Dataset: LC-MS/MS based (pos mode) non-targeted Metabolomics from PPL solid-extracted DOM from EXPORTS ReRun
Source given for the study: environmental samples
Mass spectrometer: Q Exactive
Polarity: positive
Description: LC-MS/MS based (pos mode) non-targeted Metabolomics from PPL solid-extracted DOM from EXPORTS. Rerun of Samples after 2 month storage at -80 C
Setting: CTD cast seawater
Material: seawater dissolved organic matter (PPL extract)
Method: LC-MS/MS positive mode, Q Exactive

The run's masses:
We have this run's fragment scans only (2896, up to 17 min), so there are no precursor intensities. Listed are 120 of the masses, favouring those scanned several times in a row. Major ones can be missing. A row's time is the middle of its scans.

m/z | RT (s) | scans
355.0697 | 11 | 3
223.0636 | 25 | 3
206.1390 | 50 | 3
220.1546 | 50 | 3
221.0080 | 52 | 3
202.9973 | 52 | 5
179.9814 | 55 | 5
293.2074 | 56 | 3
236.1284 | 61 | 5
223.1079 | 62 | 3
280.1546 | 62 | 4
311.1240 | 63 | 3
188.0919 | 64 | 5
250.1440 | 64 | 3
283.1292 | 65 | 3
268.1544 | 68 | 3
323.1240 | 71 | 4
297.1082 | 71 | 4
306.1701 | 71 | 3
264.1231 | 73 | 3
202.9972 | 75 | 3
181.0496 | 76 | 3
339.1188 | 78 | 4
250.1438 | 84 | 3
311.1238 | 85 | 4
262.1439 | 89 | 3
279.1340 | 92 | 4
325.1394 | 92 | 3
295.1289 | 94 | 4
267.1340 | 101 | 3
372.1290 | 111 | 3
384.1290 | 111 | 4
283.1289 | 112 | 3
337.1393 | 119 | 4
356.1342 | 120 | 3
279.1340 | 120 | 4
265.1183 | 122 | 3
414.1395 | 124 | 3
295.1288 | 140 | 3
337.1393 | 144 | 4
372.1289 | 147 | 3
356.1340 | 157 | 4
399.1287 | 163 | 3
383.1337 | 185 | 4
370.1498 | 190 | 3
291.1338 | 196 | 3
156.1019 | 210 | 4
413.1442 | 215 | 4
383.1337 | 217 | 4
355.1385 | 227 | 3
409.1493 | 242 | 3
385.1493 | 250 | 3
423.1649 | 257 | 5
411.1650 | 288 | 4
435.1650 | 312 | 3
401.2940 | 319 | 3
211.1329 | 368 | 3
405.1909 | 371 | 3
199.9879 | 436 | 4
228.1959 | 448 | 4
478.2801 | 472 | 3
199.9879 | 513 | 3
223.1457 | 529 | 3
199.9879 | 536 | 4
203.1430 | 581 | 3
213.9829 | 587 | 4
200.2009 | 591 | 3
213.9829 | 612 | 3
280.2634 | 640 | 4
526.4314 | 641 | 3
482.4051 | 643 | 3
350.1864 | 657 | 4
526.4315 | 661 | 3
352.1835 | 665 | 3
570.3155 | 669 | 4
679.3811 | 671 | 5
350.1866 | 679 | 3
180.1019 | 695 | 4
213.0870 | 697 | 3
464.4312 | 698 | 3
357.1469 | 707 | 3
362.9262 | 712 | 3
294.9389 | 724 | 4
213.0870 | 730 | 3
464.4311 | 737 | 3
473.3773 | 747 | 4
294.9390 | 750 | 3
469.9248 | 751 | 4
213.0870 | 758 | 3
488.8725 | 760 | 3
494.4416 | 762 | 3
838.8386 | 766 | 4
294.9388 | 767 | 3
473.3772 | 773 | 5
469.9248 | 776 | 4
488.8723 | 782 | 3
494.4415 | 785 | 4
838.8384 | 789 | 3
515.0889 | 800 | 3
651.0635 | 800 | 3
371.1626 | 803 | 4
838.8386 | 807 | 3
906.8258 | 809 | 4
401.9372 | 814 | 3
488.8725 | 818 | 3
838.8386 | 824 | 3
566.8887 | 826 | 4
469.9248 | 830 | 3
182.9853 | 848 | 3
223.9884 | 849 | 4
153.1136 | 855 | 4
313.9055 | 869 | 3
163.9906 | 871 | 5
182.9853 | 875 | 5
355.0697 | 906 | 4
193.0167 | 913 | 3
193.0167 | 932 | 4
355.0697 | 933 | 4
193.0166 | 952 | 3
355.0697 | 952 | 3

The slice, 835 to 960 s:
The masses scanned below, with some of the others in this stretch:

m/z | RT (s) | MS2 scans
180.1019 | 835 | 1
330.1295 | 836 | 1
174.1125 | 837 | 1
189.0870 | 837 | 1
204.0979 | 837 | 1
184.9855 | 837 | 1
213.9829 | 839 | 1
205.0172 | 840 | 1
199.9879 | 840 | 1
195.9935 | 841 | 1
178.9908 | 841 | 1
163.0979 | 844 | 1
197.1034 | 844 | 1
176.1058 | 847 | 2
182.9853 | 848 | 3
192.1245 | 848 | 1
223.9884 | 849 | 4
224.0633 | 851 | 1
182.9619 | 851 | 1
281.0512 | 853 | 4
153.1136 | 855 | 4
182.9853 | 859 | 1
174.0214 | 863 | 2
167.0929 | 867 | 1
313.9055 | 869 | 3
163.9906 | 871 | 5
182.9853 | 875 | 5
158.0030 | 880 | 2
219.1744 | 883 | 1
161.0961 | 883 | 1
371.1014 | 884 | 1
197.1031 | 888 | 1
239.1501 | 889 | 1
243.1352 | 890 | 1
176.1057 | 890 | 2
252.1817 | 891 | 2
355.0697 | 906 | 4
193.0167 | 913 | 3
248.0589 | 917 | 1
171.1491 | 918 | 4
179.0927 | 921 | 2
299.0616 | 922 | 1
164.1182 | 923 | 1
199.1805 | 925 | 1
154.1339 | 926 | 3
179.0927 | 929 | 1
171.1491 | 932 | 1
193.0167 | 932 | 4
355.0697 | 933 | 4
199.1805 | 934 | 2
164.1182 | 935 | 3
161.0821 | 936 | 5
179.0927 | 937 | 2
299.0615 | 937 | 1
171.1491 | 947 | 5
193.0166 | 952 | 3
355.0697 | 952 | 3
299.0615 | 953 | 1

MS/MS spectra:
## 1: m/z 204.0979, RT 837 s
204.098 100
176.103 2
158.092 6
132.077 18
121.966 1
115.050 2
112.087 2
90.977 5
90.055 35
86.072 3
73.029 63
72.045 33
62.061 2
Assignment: Tentative composition C7H14N3O4+. (p = 0.82).
Peaks:
- 204.098 = precursor
- 158.092 = C6H12N3O2+ loss of CH2O2
- 132.077 = C4H10N3O2+ loss of C3H4O2
- 90.055 = C3H8NO2+
- 86.072 = C3H8N3+
- 73.029 = C3H5O2+
- 72.045 = C3H6NO+

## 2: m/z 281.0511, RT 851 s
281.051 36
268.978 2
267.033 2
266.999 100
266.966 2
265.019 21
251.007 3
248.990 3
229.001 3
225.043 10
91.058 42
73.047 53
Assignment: Likely siloxane background ion. (p = 0.95)

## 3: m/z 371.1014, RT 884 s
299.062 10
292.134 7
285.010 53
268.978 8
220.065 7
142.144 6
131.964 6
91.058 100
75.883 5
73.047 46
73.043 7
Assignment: Likely siloxane background ion. (p = 0.95)

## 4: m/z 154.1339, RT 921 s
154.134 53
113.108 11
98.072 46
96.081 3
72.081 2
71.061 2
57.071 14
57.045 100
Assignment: Ion C8H16N3+, likely [M+H]+ of C8H15N3; structure open. (p = 0.90).
Peaks:
- 154.134 = precursor
- 113.108 = C6H13N2+ loss of C2H3N
- 98.072 = C4H8N3+ loss of C4H8
- 57.071 = C4H9+ loss of C4H7N3
- 57.045 = C2H5N2+ loss of C6H11N

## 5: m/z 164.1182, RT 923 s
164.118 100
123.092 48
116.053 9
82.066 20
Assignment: The ion is C9H14N3+. (p = 1.00).
Peaks:
- 164.118 = precursor
- 123.092 = C7H11N2+ loss of C2H3N
- 82.066 = C5H8N+ loss of C4H6N2

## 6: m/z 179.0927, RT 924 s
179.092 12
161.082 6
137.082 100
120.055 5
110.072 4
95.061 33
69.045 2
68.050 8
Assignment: The ion is C8H11N4O+. (p = 1.00).
Peaks:
- 179.092 = precursor
- 161.082 = C8H9N4+ loss of H2O
- 137.082 = C6H9N4+ loss of C2H2O
- 120.055 = C6H6N3+ loss of C2H5NO
- 95.061 = C5H7N2+ loss of C3H4N2O
- 68.050 = C4H6N+

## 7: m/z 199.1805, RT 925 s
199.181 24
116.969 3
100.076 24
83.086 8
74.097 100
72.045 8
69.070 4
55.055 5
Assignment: Ion C11H23N2O+, likely [M+H]+ of C11H22N2O; structure open. (p = 0.96).
Peaks:
- 199.181 = precursor
- 100.076 = C5H10NO+ loss of C6H13N
- 83.086 = C6H11+
- 74.097 = C4H12N+
- 72.045 = C3H6NO+
- 69.070 = C5H9+
- 55.055 = C4H7+
Possible structures for C11H22N2O [M+H]+ (probability):
- 3-cyclohexyl-1,1-diethylurea, CCN(CC)C(=O)NC1CCCCC1, p=0.20
- not listed, p=0.80

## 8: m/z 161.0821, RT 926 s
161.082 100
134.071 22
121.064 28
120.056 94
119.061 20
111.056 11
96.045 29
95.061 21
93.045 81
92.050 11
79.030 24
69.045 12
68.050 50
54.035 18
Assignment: The ion is C8H9N4+. (p = 1.00).
Peaks:
- 161.082 = precursor
- 134.071 = C7H8N3+ loss of HCN
- 121.064 = C6H7N3+•
- 120.056 = C6H6N3+ loss of C2H3N
- 119.061 = C7H7N2+ loss of CH2N2
- 95.061 = C5H7N2+ loss of C3H2N2
- 93.045 = C5H5N2+ loss of C3H4N2
- 92.050 = C6H6N+ loss of C2H3N3
- 79.030 = C4H3N2+ loss of C4H6N2
- 69.045 = C3H5N2+ loss of C5H4N2
- 68.050 = C4H6N+ loss of C4H3N3
- 54.035 = C3H4N+

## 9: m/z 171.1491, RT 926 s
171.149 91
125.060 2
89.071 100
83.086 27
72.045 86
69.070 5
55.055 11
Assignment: Ion C9H19N2O+, likely [M+H]+ of C9H18N2O; structure open. (p = 0.90).
Peaks:
- 171.149 = precursor
- 89.071 = C3H9N2O+ loss of C6H10
- 83.086 = C6H11+ loss of C3H8N2O
- 72.045 = C3H6NO+ loss of C6H13N
- 69.070 = C5H9+
- 55.055 = C4H7+
Possible structures for C9H18N2O [M+H]+ (probability):
- 3-Cyclohexyl-1,1-dimethylurea, CN(C)C(=O)NC1CCCCC1, p=0.19
- not listed, p=0.81

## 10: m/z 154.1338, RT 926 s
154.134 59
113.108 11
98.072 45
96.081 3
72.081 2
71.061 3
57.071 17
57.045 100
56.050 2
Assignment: Ion C8H16N3+, likely [M+H]+ of C8H15N3; structure open. (p = 0.90).
Peaks:
- 154.134 = precursor
- 113.108 = C6H13N2+ loss of C2H3N
- 98.072 = C4H8N3+ loss of C4H8
- 57.071 = C4H9+ loss of C4H7N3
- 57.045 = C2H5N2+ loss of C6H11N

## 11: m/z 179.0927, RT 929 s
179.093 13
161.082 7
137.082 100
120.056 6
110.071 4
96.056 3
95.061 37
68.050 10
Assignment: The ion is C8H11N4O+. (p = 1.00).
Peaks:
- 179.093 = precursor
- 161.082 = C8H9N4+ loss of H2O
- 137.082 = C6H9N4+ loss of C2H2O
- 120.056 = C6H6N3+ loss of C2H5NO
- 110.071 = C5H8N3+ loss of C3H3NO
- 95.061 = C5H7N2+ loss of C3H4N2O
- 68.050 = C4H6N+

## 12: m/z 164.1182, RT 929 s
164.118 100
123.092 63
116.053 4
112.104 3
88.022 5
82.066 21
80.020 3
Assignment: The ion is C9H14N3+. (p = 1.00).
Peaks:
- 164.118 = precursor
- 123.092 = C7H11N2+ loss of C2H3N
- 82.066 = C5H8N+ loss of C4H6N2

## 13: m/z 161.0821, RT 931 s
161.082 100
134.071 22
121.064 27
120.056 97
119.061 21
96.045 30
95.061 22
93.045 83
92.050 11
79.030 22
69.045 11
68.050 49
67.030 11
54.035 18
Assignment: The ion is C8H9N4+. (p = 1.00).
Peaks:
- 161.082 = precursor
- 134.071 = C7H8N3+ loss of HCN
- 121.064 = C6H7N3+•
- 120.056 = C6H6N3+ loss of C2H3N
- 119.061 = C7H7N2+ loss of CH2N2
- 95.061 = C5H7N2+ loss of C3H2N2
- 93.045 = C5H5N2+ loss of C3H4N2
- 92.050 = C6H6N+ loss of C2H3N3
- 79.030 = C4H3N2+ loss of C4H6N2
- 69.045 = C3H5N2+ loss of C5H4N2
- 68.050 = C4H6N+ loss of C4H3N3
- 67.030 = C3H3N2+ loss of C5H6N2
- 54.035 = C3H4N+

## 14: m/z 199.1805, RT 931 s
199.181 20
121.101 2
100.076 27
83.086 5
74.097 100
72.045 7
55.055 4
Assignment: Ion C11H23N2O+, likely [M+H]+ of C11H22N2O; structure open. (p = 0.96). Likely class: Organic carbonic acids and derivatives.
Peaks:
- 199.181 = precursor
- 100.076 = C5H10NO+ loss of C6H13N
- 83.086 = C6H11+
- 74.097 = C4H12N+
- 72.045 = C3H6NO+
- 55.055 = C4H7+
Possible structures for C11H22N2O [M+H]+ (probability):
- 3-cyclohexyl-1,1-diethylurea, CCN(CC)C(=O)NC1CCCCC1, p=0.20
- not listed, p=0.80

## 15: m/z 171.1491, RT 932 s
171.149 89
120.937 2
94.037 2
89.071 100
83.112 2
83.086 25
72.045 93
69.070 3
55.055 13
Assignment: Ion C9H19N2O+, likely [M+H]+ of C9H18N2O; structure open. (p = 0.90).
Peaks:
- 171.149 = precursor
- 89.071 = C3H9N2O+ loss of C6H10
- 83.086 = C6H11+ loss of C3H8N2O
- 72.045 = C3H6NO+ loss of C6H13N
- 55.055 = C4H7+
Possible structures for C9H18N2O [M+H]+ (probability):
- 3-Cyclohexyl-1,1-dimethylurea, CN(C)C(=O)NC1CCCCC1, p=0.19
- not listed, p=0.81

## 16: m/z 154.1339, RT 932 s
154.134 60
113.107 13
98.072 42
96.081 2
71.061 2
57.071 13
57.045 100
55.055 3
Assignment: Ion C8H16N3+, likely [M+H]+ of C8H15N3; structure open. (p = 0.91).
Peaks:
- 154.134 = precursor
- 113.107 = C6H13N2+ loss of C2H3N
- 98.072 = C4H8N3+ loss of C4H8
- 57.071 = C4H9+ loss of C4H7N3
- 57.045 = C2H5N2+ loss of C6H11N

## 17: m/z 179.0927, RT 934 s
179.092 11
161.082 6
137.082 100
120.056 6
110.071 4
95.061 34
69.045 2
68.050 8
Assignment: The ion is C8H11N4O+. (p = 1.00).
Peaks:
- 179.092 = precursor
- 161.082 = C8H9N4+ loss of H2O
- 137.082 = C6H9N4+ loss of C2H2O
- 120.056 = C6H6N3+ loss of C2H5NO
- 95.061 = C5H7N2+ loss of C3H4N2O
- 68.050 = C4H6N+

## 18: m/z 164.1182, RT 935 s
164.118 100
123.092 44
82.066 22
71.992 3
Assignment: The ion is C9H14N3+. (p = 0.99).
Peaks:
- 164.118 = precursor
- 123.092 = C7H11N2+ loss of C2H3N
- 82.066 = C5H8N+ loss of C4H6N2

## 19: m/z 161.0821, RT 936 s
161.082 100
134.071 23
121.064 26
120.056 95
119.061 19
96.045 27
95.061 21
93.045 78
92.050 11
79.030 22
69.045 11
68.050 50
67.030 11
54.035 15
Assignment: The ion is C8H9N4+. (p = 1.00).
Peaks:
- 161.082 = precursor
- 134.071 = C7H8N3+ loss of HCN
- 121.064 = C6H7N3+•
- 120.056 = C6H6N3+ loss of C2H3N
- 119.061 = C7H7N2+ loss of CH2N2
- 95.061 = C5H7N2+ loss of C3H2N2
- 93.045 = C5H5N2+ loss of C3H4N2
- 92.050 = C6H6N+ loss of C2H3N3
- 79.030 = C4H3N2+ loss of C4H6N2
- 69.045 = C3H5N2+ loss of C5H4N2
- 68.050 = C4H6N+ loss of C4H3N3
- 67.030 = C3H3N2+ loss of C5H6N2
- 54.035 = C3H4N+

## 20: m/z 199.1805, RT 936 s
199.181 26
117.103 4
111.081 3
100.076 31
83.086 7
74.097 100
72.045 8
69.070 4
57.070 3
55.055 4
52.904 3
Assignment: Ion C11H23N2O+, likely [M+H]+ of C11H22N2O; structure open. (p = 0.96).
Peaks:
- 199.181 = precursor
- 100.076 = C5H10NO+ loss of C6H13N
- 83.086 = C6H11+
- 74.097 = C4H12N+
- 72.045 = C3H6NO+
- 69.070 = C5H9+
- 55.055 = C4H7+
Possible structures for C11H22N2O [M+H]+ (probability):
- 3-cyclohexyl-1,1-diethylurea, CCN(CC)C(=O)NC1CCCCC1, p=0.20
- not listed, p=0.80

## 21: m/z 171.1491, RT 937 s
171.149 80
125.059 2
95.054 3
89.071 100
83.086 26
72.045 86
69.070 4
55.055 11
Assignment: Ion C9H19N2O+, likely [M+H]+ of C9H18N2O; structure open. (p = 0.90).
Peaks:
- 171.149 = precursor
- 89.071 = C3H9N2O+ loss of C6H10
- 83.086 = C6H11+ loss of C3H8N2O
- 72.045 = C3H6NO+ loss of C6H13N
- 55.055 = C4H7+
Possible structures for C9H18N2O [M+H]+ (probability):
- 3-Cyclohexyl-1,1-dimethylurea, CN(C)C(=O)NC1CCCCC1, p=0.19
- not listed, p=0.81

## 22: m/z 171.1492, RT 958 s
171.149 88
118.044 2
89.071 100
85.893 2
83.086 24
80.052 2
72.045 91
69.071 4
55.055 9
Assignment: Ion C9H19N2O+, likely [M+H]+ of C9H18N2O; structure open. (p = 0.90).
Peaks:
- 171.149 = precursor
- 89.071 = C3H9N2O+ loss of C6H10
- 83.086 = C6H11+ loss of C3H8N2O
- 72.045 = C3H6NO+ loss of C6H13N
- 55.055 = C4H7+
Possible structures for C9H18N2O [M+H]+ (probability):
- 3-Cyclohexyl-1,1-dimethylurea, CN(C)C(=O)NC1CCCCC1, p=0.19
- not listed, p=0.81

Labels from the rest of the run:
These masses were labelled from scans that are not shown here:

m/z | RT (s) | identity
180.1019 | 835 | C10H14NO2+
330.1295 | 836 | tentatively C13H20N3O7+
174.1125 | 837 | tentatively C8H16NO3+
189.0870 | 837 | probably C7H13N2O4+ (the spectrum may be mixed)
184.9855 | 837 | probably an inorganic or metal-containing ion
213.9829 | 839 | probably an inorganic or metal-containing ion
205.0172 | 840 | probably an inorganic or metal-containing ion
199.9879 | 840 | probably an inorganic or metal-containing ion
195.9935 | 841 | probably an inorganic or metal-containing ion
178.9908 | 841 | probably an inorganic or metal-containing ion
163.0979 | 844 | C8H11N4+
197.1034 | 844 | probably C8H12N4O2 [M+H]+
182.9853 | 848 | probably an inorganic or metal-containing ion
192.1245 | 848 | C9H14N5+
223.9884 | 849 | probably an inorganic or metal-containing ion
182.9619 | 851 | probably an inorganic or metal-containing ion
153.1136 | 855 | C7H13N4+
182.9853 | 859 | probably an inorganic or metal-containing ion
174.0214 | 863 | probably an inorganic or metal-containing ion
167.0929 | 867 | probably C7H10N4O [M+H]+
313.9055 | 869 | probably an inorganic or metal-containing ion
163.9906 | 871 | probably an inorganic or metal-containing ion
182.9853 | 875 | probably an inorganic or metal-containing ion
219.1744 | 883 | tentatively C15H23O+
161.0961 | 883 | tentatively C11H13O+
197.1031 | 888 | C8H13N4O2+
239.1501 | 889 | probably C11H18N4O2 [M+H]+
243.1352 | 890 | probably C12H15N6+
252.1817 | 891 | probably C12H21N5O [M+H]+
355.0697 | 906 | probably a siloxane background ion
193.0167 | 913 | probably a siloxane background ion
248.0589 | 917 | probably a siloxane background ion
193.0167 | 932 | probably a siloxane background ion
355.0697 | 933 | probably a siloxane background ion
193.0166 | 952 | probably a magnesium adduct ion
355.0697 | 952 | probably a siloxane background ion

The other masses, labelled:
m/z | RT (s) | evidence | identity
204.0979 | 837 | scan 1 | tentatively C7H14N3O4+
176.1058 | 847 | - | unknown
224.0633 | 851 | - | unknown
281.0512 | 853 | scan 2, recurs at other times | probably a siloxane background ion (perhaps background, or a peak's tail)
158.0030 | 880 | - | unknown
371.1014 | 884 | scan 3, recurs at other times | probably a siloxane background ion (perhaps background, or a peak's tail)
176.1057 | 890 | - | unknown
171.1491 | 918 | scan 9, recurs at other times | probably C9H18N2O [M+H]+ (perhaps background, or a peak's tail)
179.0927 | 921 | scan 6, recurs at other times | C8H11N4O+ (perhaps background, or a peak's tail)
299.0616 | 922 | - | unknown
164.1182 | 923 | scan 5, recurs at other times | C9H14N3+ (perhaps background, or a peak's tail)
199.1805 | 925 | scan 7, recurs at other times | probably C11H22N2O [M+H]+ (perhaps background, or a peak's tail)
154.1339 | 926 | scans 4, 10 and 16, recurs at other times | probably C8H15N3 [M+H]+ (perhaps background, or a peak's tail)
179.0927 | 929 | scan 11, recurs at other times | C8H11N4O+ (perhaps background, or a peak's tail)
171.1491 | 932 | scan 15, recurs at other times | probably C9H18N2O [M+H]+ (perhaps background, or a peak's tail)
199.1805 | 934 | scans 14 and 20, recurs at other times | probably C11H22N2O [M+H]+ (perhaps background, or a peak's tail)
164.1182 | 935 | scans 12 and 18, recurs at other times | C9H14N3+ (perhaps background, or a peak's tail)
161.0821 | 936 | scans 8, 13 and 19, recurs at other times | C8H9N4+ (perhaps background, or a peak's tail)
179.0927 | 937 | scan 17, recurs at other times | C8H11N4O+ (perhaps background, or a peak's tail)
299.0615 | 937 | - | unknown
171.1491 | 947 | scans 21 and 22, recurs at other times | probably C9H18N2O [M+H]+ (perhaps background, or a peak's tail)
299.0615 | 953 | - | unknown